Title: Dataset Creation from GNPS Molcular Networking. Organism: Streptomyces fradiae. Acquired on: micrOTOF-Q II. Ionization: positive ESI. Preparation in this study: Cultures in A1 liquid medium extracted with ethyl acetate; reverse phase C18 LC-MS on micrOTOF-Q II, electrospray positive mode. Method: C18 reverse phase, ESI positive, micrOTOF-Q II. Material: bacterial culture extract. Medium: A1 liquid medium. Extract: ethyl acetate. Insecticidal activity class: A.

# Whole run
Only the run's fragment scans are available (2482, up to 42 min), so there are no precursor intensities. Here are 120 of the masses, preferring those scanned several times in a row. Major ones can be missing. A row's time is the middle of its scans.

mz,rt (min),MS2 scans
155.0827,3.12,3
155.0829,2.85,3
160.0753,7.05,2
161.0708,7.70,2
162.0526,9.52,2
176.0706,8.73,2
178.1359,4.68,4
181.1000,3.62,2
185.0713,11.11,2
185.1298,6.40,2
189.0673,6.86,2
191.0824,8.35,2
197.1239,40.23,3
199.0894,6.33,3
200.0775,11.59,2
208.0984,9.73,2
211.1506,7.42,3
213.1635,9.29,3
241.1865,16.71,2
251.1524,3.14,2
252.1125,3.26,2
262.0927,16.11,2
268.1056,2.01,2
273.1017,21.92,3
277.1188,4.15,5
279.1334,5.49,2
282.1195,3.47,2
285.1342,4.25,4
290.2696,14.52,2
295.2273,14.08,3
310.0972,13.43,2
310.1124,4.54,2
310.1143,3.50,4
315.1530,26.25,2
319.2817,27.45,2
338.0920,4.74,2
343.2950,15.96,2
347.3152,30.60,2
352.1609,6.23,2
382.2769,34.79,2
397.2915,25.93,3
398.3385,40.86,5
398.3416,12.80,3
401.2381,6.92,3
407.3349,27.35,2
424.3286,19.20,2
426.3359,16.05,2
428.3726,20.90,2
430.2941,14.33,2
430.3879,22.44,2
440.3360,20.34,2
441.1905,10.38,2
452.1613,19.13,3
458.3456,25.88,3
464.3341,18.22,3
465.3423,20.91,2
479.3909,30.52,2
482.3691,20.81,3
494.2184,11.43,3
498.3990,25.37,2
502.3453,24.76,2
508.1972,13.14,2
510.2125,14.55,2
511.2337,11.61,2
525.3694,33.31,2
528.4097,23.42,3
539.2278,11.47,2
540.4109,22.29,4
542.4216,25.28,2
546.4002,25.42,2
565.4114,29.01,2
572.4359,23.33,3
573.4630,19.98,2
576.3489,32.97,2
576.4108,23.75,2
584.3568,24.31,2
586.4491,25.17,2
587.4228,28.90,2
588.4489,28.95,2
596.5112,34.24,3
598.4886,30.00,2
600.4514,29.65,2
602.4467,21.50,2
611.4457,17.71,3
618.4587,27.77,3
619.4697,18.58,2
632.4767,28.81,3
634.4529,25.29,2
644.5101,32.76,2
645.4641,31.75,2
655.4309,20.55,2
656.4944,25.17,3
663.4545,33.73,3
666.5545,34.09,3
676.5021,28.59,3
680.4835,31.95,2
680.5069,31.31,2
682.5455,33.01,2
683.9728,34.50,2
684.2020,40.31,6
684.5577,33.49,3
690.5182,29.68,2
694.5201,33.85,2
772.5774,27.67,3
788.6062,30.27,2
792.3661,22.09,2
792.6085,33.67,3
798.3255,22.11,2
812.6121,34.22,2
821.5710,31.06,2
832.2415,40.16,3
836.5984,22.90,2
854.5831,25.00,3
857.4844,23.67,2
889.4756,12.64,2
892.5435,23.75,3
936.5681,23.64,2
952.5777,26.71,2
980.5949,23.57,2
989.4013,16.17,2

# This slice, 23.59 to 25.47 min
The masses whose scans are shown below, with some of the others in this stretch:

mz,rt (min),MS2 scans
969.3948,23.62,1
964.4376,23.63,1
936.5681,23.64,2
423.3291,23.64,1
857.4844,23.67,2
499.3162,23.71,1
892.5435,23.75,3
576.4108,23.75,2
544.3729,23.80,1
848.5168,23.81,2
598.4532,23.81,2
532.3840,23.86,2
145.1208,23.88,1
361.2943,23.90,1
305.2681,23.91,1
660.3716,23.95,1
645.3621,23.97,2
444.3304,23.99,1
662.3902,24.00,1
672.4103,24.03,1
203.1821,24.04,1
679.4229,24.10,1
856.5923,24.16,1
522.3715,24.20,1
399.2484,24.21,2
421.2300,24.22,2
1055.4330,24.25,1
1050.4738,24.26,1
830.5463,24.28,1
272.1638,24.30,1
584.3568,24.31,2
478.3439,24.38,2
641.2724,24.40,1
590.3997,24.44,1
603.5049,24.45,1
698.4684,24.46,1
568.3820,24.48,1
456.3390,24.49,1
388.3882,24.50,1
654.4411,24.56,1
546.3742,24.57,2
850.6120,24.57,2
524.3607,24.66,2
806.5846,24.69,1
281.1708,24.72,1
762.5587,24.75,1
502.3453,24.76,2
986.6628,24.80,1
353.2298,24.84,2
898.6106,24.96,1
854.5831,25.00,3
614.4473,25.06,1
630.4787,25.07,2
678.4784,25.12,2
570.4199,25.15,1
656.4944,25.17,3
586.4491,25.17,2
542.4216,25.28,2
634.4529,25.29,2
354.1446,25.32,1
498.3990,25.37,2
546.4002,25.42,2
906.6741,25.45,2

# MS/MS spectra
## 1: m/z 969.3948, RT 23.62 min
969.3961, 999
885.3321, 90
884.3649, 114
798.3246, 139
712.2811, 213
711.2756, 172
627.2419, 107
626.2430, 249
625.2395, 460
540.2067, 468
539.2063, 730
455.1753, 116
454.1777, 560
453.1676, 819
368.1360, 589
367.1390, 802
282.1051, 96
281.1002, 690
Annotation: Ion C44H66NaO22+, likely [M+Na]+ of C44H66O22; structure open. (p = 0.79).
Annotated peaks: 969.3961 C44H66NaO22+ precursor; 367.1390 C18H23O8+
Chance of each structure for C44H66O22 [M+Na]+: CC1CC(=O)OC(C)CC(=O)OC(C)CC(=O)OC(C)CC(=O)OC(C)CC(=O)OC(C)CC(=O)OC(C)CC(=O)OC(C)CC(=O)OC(C)CC(=O)OC(C)CC(=O)OC(C)CC(=O)O1 (in silico): 18%; other: 82%

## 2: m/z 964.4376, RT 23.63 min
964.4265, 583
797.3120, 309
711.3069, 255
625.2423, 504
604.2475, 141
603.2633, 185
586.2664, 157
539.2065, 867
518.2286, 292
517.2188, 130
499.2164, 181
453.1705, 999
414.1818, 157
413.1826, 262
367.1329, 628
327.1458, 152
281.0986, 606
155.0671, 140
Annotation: Appears at about the same time as scan 1, and together they fit one molecule, C44H66O22, as [M+Na]+ there and [M+NH4]+ here. The ion is then C44H70NO22+.
Annotated peaks: 964.4265 C44H70NO22+ precursor; 797.3120 C34H53O21+; 711.3069 C31H51O18+; 625.2423 C30H41O14+; 603.2633 C28H43O14+; 586.2664 C24H44NO15+; 539.2065 C26H35O12+; 518.2286 C34H32NO4+; 499.2164 C24H35O11+; 414.1818 C30H24NO+; 281.0986 C14H17O6+

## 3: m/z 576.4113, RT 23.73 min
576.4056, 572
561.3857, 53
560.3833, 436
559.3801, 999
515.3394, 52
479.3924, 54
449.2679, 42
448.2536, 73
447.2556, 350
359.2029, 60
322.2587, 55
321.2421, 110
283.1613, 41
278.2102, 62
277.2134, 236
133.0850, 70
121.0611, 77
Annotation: Ion formula probably C30H58NO9+. (p = 0.89).
Annotated peaks: 576.4056 C30H58NO9+ precursor; 559.3801 C30H55O9+; 479.3924 C26H55O7+; 449.2679 C22H41O9+; 448.2536 C21H38NO9+; 447.2556 C22H39O9+; 359.2029 C18H31O7+; 322.2587 C16H36NO5+; 278.2102 C17H28NO2+; 277.2134 C18H29O2+; 133.0850 C6H13O3+

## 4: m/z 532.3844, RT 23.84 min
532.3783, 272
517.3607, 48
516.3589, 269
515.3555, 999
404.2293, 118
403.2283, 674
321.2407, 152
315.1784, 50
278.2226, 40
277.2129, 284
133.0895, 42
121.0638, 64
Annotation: Tentatively CC(C)(C)CC(C)(C)c1ccc(OCCOCCOCCOCCOCCOCCOCCO)cc1 (C28H50O8, [M+NH4]+). (p = 0.63). Class: Benzene and substituted derivatives.
Annotated peaks: 532.3783 C28H54NO8+ precursor; 515.3555 C28H51O8+; 403.2283 C20H35O8+; 315.1784 C16H27O6+; 277.2129 C18H29O2+; 121.0638 C8H9O+
Chance of each structure for C28H50O8 [M+NH4]+: CC(C)(C)CC(C)(C)c1ccc(OCCOCCOCCOCCOCCOCCOCCO)cc1: 63%; CCCCCC(C)(C)c1ccc(OCCOCCOCCOCCOCCOCCOCCO)cc1: 3%; other: 34%

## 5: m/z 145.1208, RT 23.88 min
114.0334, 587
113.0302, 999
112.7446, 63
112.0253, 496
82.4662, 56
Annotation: Ion formula probably C8H17O2+. This scan alone may not settle the call. Much of the strong signal is not assigned to this ion.

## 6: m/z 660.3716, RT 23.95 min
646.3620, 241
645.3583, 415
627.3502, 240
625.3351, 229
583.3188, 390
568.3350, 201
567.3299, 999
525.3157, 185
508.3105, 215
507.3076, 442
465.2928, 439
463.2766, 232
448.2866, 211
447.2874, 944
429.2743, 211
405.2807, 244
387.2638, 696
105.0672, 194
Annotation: Neutral losses: H2O + NH3 to 625.3351. Tentative formulas, best first: C34H55NNaO10+, score 0.10; C43H50NO5+, score 0.09; C36H54NO10+, score 0.09.

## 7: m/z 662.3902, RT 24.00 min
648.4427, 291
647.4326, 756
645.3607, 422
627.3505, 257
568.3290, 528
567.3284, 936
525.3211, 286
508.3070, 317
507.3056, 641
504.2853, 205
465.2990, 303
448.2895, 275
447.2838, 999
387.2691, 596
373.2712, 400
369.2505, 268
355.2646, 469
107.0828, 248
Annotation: Ion formula probably C36H56NO10+. (p = 0.59).
Annotated peaks: 645.3607 C36H53O10+; 627.3505 C36H51O9+; 568.3290 C33H46NO7+; 567.3284 C34H47O7+; 525.3211 C32H45O6+; 387.2691 C21H39O6+; 373.2712 C24H37O3+; 355.2646 C24H35O2+

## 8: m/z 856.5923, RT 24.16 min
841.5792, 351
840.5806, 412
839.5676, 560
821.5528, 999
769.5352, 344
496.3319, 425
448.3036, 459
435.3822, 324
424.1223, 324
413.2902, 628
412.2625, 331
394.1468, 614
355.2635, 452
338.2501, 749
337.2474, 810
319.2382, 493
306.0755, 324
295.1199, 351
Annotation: Neutral losses: NH3 to 839.5676, H2O + NH3 to 821.5528.

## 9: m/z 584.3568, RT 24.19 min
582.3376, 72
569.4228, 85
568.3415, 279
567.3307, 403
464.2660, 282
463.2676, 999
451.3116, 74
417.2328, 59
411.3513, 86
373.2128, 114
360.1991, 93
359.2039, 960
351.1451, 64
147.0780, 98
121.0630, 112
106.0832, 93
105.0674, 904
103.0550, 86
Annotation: Neutral losses: NH3 to 567.3307.

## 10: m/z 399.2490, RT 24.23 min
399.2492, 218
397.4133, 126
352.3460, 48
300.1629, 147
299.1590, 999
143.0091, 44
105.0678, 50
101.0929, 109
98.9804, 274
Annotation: Tentatively Tri(butoxyethyl)phosphate, CCCCOCCOP(=O)(OCCOCCCC)OCCOCCCC (C18H39O7P, [M+H]+). (p = 0.58).
Annotated peaks: 399.2492 C18H40O7P+ precursor; 299.1590 C12H28O6P+; 143.0091 C2H8O5P+; 105.0678 C8H9+
Chance of each structure for C18H39O7P [M+H]+: Tri(butoxyethyl)phosphate, CCCCOCCOP(=O)(OCCOCCCC)OCCOCCCC: 66%; other: 34%

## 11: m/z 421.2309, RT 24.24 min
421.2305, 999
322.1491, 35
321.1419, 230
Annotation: Appears at about the same time as scan 10, and together they fit one molecule, C18H39O7P, as [M+H]+ there and [M+Na]+ here. Tentatively Tri(butoxyethyl)phosphate, CCCCOCCOP(=O)(OCCOCCCC)OCCOCCCC (C18H39O7P, [M+Na]+). (p = 0.69).
Annotated peaks: 421.2305 C18H39NaO7P+ precursor; 321.1419 C12H27NaO6P+
Chance of each structure for C18H39O7P [M+Na]+: Tri(butoxyethyl)phosphate, CCCCOCCOP(=O)(OCCOCCCC)OCCOCCCC: 69%; other: 31%

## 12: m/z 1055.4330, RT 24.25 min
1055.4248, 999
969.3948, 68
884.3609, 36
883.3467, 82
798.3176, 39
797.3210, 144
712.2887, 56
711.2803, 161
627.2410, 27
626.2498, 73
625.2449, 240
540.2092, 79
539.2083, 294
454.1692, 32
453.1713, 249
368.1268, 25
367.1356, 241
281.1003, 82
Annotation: Ion formula probably C48H72NaO24+. (p = 0.76)

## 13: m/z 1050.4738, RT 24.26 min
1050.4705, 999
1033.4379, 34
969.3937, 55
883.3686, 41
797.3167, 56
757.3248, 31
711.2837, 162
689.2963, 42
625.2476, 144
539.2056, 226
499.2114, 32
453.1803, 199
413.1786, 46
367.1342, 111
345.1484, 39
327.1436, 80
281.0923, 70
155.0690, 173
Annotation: Ion formula probably C48H76NO24+. Another ion of the same compound would help confirm this. (p = 0.75).
Annotated peaks: 1050.4705 C48H76NO24+ precursor; 1033.4379 C48H73O24+; 969.3937 C46H65O22+; 883.3686 C39H63O22+; 413.1786 C20H29O9+; 345.1484 C23H21O3+; 327.1436 C16H23O7+; 281.0923 C21H13O+; 155.0690 C8H11O3+

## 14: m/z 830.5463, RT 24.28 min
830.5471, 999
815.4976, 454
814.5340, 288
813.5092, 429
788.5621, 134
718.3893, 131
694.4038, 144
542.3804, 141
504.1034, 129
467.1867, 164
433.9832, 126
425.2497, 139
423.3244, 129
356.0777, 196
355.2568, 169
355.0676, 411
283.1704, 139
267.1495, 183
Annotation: Neutral losses: NH3 to 813.5092.

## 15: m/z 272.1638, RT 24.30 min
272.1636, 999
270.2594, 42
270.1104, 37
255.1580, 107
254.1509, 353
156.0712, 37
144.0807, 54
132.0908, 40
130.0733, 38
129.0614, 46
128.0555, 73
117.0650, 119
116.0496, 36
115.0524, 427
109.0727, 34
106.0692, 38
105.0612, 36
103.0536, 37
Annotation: Ion formula probably C17H22NO2+. (p = 0.57).
Annotated peaks: 272.1636 C17H22NO2+ precursor; 254.1509 C17H20NO+; 144.0807 C10H10N+; 116.0496 C8H6N+; 115.0524 C9H7+; 103.0536 C8H7+

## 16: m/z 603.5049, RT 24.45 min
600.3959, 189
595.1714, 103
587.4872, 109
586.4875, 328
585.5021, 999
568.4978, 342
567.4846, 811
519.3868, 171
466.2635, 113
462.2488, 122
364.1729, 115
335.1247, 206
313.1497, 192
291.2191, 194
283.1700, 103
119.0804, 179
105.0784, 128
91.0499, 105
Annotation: Neutral losses: 2 H2O to 567.4846.

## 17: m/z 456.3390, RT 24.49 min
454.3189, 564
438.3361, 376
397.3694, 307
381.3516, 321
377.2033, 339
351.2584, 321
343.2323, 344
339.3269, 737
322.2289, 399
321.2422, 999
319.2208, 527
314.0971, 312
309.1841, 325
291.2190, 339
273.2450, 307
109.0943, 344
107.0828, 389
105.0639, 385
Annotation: Fragments with one fitting formula: 105.0639 C3H9N2O2+.

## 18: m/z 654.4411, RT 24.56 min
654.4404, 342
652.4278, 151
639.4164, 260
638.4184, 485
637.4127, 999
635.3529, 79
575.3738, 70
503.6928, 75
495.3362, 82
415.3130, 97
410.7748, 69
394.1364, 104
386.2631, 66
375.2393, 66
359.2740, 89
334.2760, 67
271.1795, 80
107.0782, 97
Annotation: Neutral losses: NH3 to 637.4127. Tentative formulas, best first: C38H60N3O6+, score 0.08.

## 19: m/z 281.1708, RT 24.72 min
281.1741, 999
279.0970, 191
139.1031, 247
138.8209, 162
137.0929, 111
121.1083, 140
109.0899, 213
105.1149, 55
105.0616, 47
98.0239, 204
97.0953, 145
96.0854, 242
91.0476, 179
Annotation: Fragments with one fitting formula: 105.1149 C3H13N4+.

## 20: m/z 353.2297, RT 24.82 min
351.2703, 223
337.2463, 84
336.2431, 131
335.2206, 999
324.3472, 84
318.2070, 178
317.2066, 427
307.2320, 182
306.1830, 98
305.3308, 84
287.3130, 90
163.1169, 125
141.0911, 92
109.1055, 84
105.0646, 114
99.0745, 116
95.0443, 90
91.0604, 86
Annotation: Neutral losses: 2 H2O to 317.2066. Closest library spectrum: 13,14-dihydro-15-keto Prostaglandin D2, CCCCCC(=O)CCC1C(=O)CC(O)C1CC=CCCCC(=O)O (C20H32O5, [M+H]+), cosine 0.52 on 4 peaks; too weak to name it.

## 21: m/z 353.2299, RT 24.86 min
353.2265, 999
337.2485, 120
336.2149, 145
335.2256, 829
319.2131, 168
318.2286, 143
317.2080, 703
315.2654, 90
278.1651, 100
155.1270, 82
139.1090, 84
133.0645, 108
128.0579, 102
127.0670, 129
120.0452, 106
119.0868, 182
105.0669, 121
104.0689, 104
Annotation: Ion C20H33O5+, likely [M+H]+ of C20H32O5; structure open.

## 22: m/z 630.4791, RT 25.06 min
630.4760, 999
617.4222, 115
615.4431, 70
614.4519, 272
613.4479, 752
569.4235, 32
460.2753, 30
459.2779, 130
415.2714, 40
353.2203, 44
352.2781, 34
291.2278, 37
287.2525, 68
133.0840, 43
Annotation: Ion C31H68NO11+, likely [M+NH4]+ of C31H64O11; structure open. (p = 0.72).
Annotated peaks: 630.4760 C31H68NO11+ precursor; 613.4479 C31H65O11+; 569.4235 C29H61O10+; 460.2753 C19H42NO11+; 459.2779 C20H43O11+; 291.2278 C19H31O2+; 133.0840 C6H13O3+
Chance of each structure for C31H64O11 [M+NH4]+: CCCCCCCCCCCOCCOCCOCCOCCOCCOCCOCCOCCOCCOCCO: 51%; other: 49%

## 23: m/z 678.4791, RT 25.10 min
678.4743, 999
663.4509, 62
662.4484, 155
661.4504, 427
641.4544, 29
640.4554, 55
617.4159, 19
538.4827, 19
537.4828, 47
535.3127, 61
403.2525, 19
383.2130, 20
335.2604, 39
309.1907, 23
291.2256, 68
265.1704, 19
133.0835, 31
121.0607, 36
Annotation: Composition C35H68NO11+; not identified further. This scan alone may not settle the call. (p = 0.94).
Annotated peaks: 678.4743 C35H68NO11+ precursor; 662.4484 C34H64NO11+; 661.4504 C35H65O11+; 640.4554 C32H66NO11+; 617.4159 C33H61O10+; 538.4827 C33H64NO4+; 537.4828 C34H65O4+; 535.3127 C26H47O11+; 309.1907 C14H29O7+; 133.0835 C6H13O3+

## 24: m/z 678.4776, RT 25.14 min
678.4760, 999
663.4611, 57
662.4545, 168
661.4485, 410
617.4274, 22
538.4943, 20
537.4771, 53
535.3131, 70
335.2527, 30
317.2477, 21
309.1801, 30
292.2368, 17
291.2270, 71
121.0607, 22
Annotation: Ion C35H68NO11+, likely [M+NH4]+ of C35H64O11; structure open. (p = 0.90).
Annotated peaks: 678.4760 C35H68NO11+ precursor; 661.4485 C35H65O11+; 617.4274 C33H61O10+; 535.3131 C26H47O11+; 335.2527 C21H35O3+; 317.2477 C21H33O2+; 309.1801 C21H25O2+; 291.2270 C19H31O2+
Chance of each structure for C35H64O11 [M+NH4]+: CCCCCCCCCc1ccc(OCCOCCOCCOCCOCCOCCOCCOCCOCCOCCO)cc1: 49%; CC(C)CCCCCCc1ccc(OCCOCCOCCOCCOCCOCCOCCOCCOCCOCCO)cc1: 4%; CCCCCCCCCc1ccccc1OCCOCCOCCOCCOCCOCCOCCOCCOCCOCCO: 4%; CC(C)C(C)CC(C)(C)c1ccc(OCCOCCOCCOCCOCCOCCOCCOCCOCCOCCO)cc1: 4%; CCCCCCC(C)(C)c1ccc(OCCOCCOCCOCCOCCOCCOCCOCCOCCOCCO)cc1: 4%; other: 35%

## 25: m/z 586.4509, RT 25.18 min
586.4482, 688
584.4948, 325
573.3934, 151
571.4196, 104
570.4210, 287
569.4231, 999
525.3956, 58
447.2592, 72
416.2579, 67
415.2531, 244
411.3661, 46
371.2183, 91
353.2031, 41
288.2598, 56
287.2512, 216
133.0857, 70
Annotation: Ion formula probably C29H64NO10+. (p = 0.81). Class: Organooxygen compounds. This scan alone may not settle the call.
Annotated peaks: 586.4482 C29H64NO10+ precursor; 570.4210 C28H60NO10+; 569.4231 C29H61O10+; 525.3956 C27H57O9+; 415.2531 C18H39O10+; 133.0857 C6H13O3+

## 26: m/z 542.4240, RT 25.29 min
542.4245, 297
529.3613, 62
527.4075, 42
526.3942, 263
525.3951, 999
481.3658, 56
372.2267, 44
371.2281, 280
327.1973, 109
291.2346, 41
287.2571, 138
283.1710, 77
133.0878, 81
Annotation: Ion formula probably C27H60NO9+. (p = 0.74).
Annotated peaks: 542.4245 C27H60NO9+ precursor; 526.3942 C26H56NO9+; 525.3951 C27H57O9+; 481.3658 C25H53O8+; 371.2281 C16H35O9+; 327.1973 C14H31O8+; 287.2571 C17H35O3+

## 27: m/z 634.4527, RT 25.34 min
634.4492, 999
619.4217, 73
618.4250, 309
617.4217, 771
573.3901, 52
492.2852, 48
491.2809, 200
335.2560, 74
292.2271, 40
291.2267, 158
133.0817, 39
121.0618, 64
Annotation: Composition C33H64NO10+; not identified further. (p = 0.91).
Annotated peaks: 634.4492 C33H64NO10+ precursor; 617.4217 C33H61O10+; 573.3901 C31H57O9+; 491.2809 C24H43O10+; 335.2560 C21H35O3+

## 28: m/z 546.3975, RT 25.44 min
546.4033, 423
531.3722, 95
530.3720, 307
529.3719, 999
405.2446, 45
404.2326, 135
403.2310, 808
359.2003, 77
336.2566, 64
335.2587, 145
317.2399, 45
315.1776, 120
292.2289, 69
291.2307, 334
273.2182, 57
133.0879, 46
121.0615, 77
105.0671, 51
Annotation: Composition C29H56NO8+; not identified further. (p = 0.92).
Annotated peaks: 546.4033 C29H56NO8+ precursor; 530.3720 C28H52NO8+; 529.3719 C29H53O8+; 405.2446 C20H37O8+; 403.2310 C20H35O8+; 315.1776 C16H27O6+; 292.2289 C18H30NO2+; 291.2307 C19H31O2+; 273.2182 C19H29O+

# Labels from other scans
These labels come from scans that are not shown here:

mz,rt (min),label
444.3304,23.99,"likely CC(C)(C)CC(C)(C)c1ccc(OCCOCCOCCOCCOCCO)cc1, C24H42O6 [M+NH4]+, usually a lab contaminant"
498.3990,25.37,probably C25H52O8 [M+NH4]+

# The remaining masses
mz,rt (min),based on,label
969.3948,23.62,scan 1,probably C44H66O22 [M+Na]+
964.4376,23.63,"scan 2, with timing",probably [M+NH4]+ of the molecule that gives 969.3948 (C44H66O22)
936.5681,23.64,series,"likely an ethoxylated polymer, in a series 44.026 Da apart in neutral mass"
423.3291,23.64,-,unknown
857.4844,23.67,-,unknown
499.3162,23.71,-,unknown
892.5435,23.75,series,"likely an ethoxylated polymer, in a series 44.026 Da apart in neutral mass"
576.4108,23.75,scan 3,tentatively C30H58NO9+
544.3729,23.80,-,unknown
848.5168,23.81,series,"likely an ethoxylated polymer, in a series 44.026 Da apart in neutral mass"
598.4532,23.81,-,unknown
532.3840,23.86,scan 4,"tentatively CC(C)(C)CC(C)(C)c1ccc(OCCOCCOCCOCCOCCOCCOCCO)cc1, C28H50O8 [M+NH4]+, usually a lab contaminant"
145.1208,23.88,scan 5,tentatively C8H17O2+ (the spectrum may be mixed)
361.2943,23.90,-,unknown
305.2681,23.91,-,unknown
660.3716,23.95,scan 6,unknown
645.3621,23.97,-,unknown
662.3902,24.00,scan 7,tentatively C36H56NO10+
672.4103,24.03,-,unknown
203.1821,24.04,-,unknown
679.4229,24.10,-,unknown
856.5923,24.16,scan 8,unknown
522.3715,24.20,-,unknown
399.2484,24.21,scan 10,"tentatively Tri(butoxyethyl)phosphate, C18H39O7P [M+H]+, usually a lab contaminant"
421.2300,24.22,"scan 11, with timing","probably [M+Na]+ of the molecule that gives 399.2484 (tentatively Tri(butoxyethyl)phosphate), usually a lab contaminant"
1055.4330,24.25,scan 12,tentatively C48H72NaO24+
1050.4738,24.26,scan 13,tentatively C48H76NO24+
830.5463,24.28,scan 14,unknown
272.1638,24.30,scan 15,tentatively C17H22NO2+
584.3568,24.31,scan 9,unknown
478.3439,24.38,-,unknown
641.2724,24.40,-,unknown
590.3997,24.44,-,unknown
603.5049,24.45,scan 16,unknown
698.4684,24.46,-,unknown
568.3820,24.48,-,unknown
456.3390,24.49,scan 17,unknown
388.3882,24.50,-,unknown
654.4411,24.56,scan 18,unknown
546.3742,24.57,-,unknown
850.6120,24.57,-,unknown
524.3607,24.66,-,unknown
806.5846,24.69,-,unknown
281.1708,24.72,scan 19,unknown
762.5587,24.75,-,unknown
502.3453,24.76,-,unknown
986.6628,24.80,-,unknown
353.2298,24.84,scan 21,probably C20H32O5 [M+H]+
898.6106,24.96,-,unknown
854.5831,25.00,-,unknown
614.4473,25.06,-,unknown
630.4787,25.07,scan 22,probably C31H64O11 [M+NH4]+
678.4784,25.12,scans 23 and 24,"probably C35H64O11 [M+NH4]+, in a PEG-type series, so probably a contaminant"
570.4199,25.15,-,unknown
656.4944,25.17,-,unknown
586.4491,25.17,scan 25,tentatively C29H64NO10+
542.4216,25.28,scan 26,tentatively C27H60NO9+
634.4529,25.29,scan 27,"C33H64NO10+, in a PEG-type series, so probably a contaminant"
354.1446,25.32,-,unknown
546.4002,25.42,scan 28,"C29H56NO8+, in a PEG-type series, so probably a contaminant"
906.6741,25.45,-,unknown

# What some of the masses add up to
- At 23.62 min, 2 masses probably come from one molecule, C44H66O22: 969.3948 [M+Na]+ and 964.4376 [M+NH4]+.
- At 24.21 min, 2 masses probably come from one molecule, tentatively Tri(butoxyethyl)phosphate (C18H39O7P), usually a lab contaminant: 399.2484 [M+H]+ and 421.2300 [M+Na]+.